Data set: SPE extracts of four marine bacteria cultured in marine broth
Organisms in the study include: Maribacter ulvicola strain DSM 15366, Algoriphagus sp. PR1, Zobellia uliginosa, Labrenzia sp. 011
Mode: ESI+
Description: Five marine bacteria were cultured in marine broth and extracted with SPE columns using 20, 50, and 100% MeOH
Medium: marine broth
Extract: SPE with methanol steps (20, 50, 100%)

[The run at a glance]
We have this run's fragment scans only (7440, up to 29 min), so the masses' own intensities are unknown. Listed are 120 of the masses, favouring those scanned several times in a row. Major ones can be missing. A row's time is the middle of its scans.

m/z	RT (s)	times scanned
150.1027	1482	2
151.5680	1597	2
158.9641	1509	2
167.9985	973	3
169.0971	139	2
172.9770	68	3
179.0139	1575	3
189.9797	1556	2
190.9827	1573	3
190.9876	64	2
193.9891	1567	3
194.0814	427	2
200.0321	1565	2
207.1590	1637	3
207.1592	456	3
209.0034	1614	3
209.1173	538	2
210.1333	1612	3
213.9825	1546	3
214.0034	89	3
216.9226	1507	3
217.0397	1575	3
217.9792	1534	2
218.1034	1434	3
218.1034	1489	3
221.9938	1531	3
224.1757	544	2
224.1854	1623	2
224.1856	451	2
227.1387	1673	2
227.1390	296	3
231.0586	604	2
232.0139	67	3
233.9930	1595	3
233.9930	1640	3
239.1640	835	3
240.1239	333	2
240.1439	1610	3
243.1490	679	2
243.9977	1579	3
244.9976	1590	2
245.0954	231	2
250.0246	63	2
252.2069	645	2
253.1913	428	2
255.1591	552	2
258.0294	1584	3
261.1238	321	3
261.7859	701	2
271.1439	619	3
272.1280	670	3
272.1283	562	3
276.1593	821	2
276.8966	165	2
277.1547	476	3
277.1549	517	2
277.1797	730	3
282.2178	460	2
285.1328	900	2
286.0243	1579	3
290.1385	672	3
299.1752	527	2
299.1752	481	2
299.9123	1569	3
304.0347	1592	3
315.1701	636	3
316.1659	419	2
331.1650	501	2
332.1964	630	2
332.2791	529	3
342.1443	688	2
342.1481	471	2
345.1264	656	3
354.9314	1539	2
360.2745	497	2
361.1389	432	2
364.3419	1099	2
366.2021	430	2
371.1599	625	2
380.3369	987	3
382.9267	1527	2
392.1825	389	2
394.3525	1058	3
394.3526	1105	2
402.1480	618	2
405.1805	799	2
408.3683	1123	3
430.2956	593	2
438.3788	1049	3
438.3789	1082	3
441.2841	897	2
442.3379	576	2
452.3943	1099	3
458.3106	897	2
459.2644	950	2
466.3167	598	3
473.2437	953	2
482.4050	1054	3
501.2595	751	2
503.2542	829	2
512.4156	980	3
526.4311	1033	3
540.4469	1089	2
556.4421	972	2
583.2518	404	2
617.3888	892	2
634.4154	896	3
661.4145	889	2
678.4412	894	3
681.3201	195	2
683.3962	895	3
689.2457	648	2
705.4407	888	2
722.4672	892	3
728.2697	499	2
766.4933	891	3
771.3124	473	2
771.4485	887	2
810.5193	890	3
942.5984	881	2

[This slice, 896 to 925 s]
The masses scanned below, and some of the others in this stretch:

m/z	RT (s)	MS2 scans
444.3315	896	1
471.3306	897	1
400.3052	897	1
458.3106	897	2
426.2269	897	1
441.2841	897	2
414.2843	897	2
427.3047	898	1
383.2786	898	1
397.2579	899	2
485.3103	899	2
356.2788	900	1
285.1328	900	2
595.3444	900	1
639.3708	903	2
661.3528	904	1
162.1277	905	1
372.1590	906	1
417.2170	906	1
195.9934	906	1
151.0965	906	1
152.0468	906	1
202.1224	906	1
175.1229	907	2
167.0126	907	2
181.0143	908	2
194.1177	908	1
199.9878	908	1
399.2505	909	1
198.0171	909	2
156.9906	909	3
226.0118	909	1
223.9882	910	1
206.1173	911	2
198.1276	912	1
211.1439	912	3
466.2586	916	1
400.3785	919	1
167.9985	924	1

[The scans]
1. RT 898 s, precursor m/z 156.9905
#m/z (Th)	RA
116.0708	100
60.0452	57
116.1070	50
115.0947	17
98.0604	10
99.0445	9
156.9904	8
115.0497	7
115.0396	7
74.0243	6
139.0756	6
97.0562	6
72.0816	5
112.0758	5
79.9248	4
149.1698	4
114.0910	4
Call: No annotation.

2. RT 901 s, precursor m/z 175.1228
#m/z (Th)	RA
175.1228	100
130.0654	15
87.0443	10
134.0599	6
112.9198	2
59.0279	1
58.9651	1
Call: Composition C11H15N2+; not identified further.

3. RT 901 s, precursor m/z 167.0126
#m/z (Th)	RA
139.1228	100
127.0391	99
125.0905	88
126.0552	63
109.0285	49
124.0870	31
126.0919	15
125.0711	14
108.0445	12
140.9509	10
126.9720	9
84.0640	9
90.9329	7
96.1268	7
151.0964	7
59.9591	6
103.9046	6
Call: No annotation.

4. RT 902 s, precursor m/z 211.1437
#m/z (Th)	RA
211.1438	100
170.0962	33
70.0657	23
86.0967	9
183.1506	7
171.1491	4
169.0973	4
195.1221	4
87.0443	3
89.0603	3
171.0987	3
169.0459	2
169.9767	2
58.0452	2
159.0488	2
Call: Composition C11H19N2O2+; not identified further.

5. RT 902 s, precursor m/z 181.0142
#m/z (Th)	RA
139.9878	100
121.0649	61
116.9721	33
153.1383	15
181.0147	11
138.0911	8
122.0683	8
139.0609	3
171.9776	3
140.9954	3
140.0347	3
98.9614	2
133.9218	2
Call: Unassigned.

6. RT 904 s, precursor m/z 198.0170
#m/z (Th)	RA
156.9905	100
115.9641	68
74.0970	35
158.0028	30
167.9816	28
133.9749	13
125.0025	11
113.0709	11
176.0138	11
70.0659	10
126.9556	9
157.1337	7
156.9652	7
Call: Not annotated.

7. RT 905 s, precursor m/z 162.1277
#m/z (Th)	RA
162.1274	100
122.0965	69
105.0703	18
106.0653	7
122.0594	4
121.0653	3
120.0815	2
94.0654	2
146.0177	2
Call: Composition C11H16N+; not identified further.
Fragment ions:
162.1274 = precursor
122.0965 = C8H12N+ loss of C3H4
106.0653 = C7H8N+ loss of C4H8
105.0703 = C8H9+ loss of C3H7N

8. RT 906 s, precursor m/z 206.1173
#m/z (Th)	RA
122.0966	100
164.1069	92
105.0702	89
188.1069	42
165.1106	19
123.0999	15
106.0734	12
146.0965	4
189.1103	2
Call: Likely formula C12H15NO2 ([M+H]+, ion C12H16NO2+).
Fragment ions:
188.1069 = C12H14NO+ loss of H2O
164.1069 = C10H14NO+ loss of C2H2O
122.0966 = C8H12N+ loss of C4H4O2
105.0702 = C8H9+ loss of C4H7NO2

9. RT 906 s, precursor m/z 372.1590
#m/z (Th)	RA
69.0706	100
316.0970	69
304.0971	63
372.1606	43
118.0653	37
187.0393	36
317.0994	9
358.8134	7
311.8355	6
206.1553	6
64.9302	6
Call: Ranked ion formulas (unconfirmed): C24H22NO3+ 0.77; C21H23FNO4+ 0.14. Assuming C24H22NO3+: fragment formulas: 316.0970 C20H14NO3+, 304.0971 C19H14NO3+, 187.0393 C11H7O3+, 118.0653 C8H8N+, 69.0706 C5H9+. Neutral losses: C4H8 to 316.0970, C5H8 to 304.0971.

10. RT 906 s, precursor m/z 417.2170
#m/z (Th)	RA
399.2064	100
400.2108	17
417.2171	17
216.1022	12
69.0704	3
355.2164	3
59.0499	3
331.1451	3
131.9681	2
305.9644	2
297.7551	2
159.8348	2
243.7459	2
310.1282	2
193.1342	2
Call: Ion formula probably C26H29N2O3+.
Fragment ions:
417.2171 = precursor
399.2064 = C26H27N2O2+ loss of H2O
216.1022 = C13H14NO2+

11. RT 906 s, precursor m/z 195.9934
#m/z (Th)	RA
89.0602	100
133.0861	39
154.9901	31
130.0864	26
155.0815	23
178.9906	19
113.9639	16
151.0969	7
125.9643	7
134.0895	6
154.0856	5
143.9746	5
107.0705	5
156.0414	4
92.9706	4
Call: Unknown.

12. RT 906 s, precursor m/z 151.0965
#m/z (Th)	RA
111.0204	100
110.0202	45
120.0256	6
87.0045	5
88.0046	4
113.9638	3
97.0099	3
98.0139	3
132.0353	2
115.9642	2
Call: Ion formula probably C6H15O4+. Much of the strong signal is not assigned to this ion.

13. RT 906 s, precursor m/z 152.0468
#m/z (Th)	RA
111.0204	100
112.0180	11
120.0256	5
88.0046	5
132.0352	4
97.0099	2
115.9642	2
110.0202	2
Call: Ranked ion formulas (unconfirmed): C4H11NO3P+ 0.12.

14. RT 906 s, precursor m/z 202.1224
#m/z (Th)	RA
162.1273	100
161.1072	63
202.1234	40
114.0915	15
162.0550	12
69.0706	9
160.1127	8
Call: Ion formula probably C13H16NO+.
Fragment ions:
202.1234 = precursor
160.1127 = C11H14N+ loss of C2H2O
114.0915 = C6H12NO+ loss of C7H4
69.0706 = C5H9+ loss of C8H7NO

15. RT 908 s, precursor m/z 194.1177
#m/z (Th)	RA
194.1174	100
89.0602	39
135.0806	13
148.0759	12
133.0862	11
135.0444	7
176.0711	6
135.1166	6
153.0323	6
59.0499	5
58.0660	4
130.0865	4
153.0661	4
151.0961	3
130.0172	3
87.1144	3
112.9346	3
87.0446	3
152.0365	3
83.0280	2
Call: Likely formula C11H15NO2 ([M+H]+, ion C11H16NO2+).
Fragment ions:
194.1174 = precursor
148.0759 = C9H10NO+ loss of C2H6O
135.1166 = C10H15+ loss of CHNO2
135.0806 = C9H11O+ loss of C2H5NO
135.0444 = C8H7O2+ loss of C3H9N
130.0865 = C6H12NO2+ loss of C5H4
87.0446 = C4H7O2+ loss of C7H9N
59.0499 = C3H7O+ loss of C8H9NO
58.0660 = C3H8N+ loss of C8H8O2

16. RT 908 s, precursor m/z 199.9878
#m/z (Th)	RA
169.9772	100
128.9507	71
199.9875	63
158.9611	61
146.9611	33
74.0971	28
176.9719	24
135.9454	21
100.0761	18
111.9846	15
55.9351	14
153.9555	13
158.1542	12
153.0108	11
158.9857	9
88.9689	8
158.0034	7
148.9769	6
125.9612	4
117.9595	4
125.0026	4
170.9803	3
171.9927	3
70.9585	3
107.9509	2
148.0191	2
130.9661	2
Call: Probably not a sample metabolite as such: iron adduct ion, FeC5H8N2O3+.

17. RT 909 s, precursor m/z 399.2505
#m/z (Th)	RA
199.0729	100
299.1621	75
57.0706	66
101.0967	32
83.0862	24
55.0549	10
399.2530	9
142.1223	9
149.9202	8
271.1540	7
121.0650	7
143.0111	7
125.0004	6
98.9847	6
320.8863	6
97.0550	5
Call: Tri(butoxyethyl)phosphate, CCCCOCCOP(=O)(OCCOCCCC)OCCOCCCC; C18H39O7P, [M+H]+. No standard was run.
Fragment ions:
399.2530 = precursor
299.1621 = C12H28O6P+ loss of C6H12O
199.0729 = C6H16O5P+
143.0111 = C2H8O5P+
125.0004 = C2H6O4P+
121.0650 = C8H9O+
101.0967 = C6H13O+
98.9847 = H4O4P+
83.0862 = C6H11+
57.0706 = C4H9+
55.0549 = C4H7+
Candidates for C18H39O7P [M+H]+, with the chance of each:
Tri(butoxyethyl)phosphate, CCCCOCCOP(=O)(OCCOCCCC)OCCOCCCC 96%
not listed 4%

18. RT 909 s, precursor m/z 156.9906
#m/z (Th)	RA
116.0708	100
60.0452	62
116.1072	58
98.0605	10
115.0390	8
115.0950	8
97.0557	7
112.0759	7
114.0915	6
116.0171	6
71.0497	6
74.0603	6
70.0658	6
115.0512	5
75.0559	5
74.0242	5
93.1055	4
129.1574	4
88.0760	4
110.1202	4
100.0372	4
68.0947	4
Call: Not annotated.

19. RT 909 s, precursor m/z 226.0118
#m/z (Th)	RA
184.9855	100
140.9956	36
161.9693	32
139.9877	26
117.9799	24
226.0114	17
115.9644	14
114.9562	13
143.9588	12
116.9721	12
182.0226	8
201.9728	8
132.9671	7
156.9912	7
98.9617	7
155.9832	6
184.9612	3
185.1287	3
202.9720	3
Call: Reads as inorganic or metal-containing ion.

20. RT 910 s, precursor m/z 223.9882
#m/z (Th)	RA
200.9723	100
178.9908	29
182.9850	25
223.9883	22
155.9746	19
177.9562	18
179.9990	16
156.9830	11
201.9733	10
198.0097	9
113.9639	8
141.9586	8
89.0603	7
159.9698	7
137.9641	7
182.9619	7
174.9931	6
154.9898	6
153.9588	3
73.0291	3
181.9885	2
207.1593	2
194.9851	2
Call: Reads as inorganic or metal-containing ion.

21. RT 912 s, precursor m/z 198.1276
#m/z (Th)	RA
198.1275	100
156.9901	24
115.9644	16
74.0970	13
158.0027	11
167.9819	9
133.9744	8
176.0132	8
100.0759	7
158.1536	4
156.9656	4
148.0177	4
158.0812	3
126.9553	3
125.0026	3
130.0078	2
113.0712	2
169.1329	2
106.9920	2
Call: By mass alone: 74.0970 C4H12N+.

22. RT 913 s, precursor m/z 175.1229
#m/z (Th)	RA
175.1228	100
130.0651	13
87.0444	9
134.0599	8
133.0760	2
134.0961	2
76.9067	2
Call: Composition C11H15N2+; not identified further.

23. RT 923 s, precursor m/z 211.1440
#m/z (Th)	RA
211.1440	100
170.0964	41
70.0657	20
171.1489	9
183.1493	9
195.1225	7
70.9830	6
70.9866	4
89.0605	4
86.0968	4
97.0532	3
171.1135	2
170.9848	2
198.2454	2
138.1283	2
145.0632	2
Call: Composition C11H19N2O2+; not identified further.

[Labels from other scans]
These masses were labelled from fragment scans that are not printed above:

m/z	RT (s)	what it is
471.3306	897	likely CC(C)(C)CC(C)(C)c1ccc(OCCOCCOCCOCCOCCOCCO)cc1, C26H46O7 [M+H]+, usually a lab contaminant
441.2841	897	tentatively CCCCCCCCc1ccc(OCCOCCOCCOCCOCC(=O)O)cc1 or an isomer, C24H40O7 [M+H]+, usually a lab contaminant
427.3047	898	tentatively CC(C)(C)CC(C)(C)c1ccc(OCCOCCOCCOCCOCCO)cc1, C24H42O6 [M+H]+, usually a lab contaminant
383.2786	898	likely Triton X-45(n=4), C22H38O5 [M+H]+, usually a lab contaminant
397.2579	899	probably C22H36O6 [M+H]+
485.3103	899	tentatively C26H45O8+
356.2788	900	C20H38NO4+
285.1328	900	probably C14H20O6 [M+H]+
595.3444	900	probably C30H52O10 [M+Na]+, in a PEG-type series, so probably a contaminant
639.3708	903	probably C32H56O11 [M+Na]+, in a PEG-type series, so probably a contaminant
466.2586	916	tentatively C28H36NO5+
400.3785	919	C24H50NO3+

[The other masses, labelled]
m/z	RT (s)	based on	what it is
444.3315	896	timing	probably [M+NH4]+ of the molecule that gives 427.3047 (tentatively CC(C)(C)CC(C)(C)c1ccc(OCCOCCOCCOCCOCCO)cc1), usually a lab contaminant
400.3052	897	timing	probably [M+NH4]+ of the molecule that gives 383.2786 (likely Triton X-45(n=4)), usually a lab contaminant
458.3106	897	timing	probably [M+NH4]+ of the molecule that gives 441.2841 (tentatively CCCCCCCCc1ccc(OCCOCCOCCOCCOCC(=O)O)cc1 or an isomer), usually a lab contaminant
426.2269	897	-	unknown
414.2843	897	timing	probably [M+NH4]+ of the molecule that gives 397.2579 (C22H36O6)
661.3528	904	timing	probably [M+2Na-H]+ of the molecule that gives 639.3708 (C32H56O11), in a PEG-type series, so probably a contaminant
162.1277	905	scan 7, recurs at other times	C11H16N+ (perhaps background, or a peak's tail)
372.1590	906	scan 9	unknown
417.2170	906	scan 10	tentatively C26H29N2O3+
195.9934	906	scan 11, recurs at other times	unknown (perhaps background, or a peak's tail)
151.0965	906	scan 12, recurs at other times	tentatively C6H15O4+ (the spectrum may be mixed) (perhaps background, or a peak's tail)
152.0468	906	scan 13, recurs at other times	unknown (perhaps background, or a peak's tail)
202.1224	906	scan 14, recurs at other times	tentatively C13H16NO+ (perhaps background, or a peak's tail)
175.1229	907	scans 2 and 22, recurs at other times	probably C11H15N2+ (perhaps background, or a peak's tail)
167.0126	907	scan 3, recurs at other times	unknown (perhaps background, or a peak's tail)
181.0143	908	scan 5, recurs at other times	unknown (perhaps background, or a peak's tail)
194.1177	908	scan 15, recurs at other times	probably C11H15NO2 [M+H]+ (perhaps background, or a peak's tail)
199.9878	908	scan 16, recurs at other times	probably an iron adduct ion (perhaps background, or a peak's tail)
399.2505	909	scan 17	Tri(butoxyethyl)phosphate, C18H39O7P [M+H]+, usually a lab contaminant
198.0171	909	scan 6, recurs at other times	unknown (perhaps background, or a peak's tail)
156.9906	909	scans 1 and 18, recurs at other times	unknown (perhaps background, or a peak's tail)
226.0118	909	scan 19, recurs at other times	probably an inorganic or metal-containing ion (perhaps background, or a peak's tail)
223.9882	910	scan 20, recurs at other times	probably an inorganic or metal-containing ion (perhaps background, or a peak's tail)
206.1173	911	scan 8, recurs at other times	probably C12H15NO2 [M+H]+ (perhaps background, or a peak's tail)
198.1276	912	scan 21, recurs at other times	unknown (perhaps background, or a peak's tail)
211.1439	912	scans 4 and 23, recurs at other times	probably C11H19N2O2+ (perhaps background, or a peak's tail)
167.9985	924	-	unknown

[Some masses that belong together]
- At 897 s, 2 masses probably come from one molecule, tentatively CCCCCCCCc1ccc(OCCOCCOCCOCCOCC(=O)O)cc1 or an isomer (C24H40O7), usually a lab contaminant: 441.2841 [M+H]+ and 458.3106 [M+NH4]+.
- At 898 s, 2 masses probably come from one molecule, tentatively CC(C)(C)CC(C)(C)c1ccc(OCCOCCOCCOCCOCCO)cc1 (C24H42O6), usually a lab contaminant: 427.3047 [M+H]+ and 444.3315 [M+NH4]+.
- At 898 s, 2 masses probably come from one molecule, likely Triton X-45(n=4) (C22H38O5), usually a lab contaminant: 383.2786 [M+H]+ and 400.3052 [M+NH4]+.
- At 899 s, 2 masses probably come from one molecule, C22H36O6: 397.2579 [M+H]+ and 414.2843 [M+NH4]+.
- At 903 s, 2 masses probably come from one molecule, C32H56O11, in a PEG-type series, so probably a contaminant: 639.3708 [M+Na]+ and 661.3528 [M+2Na-H]+.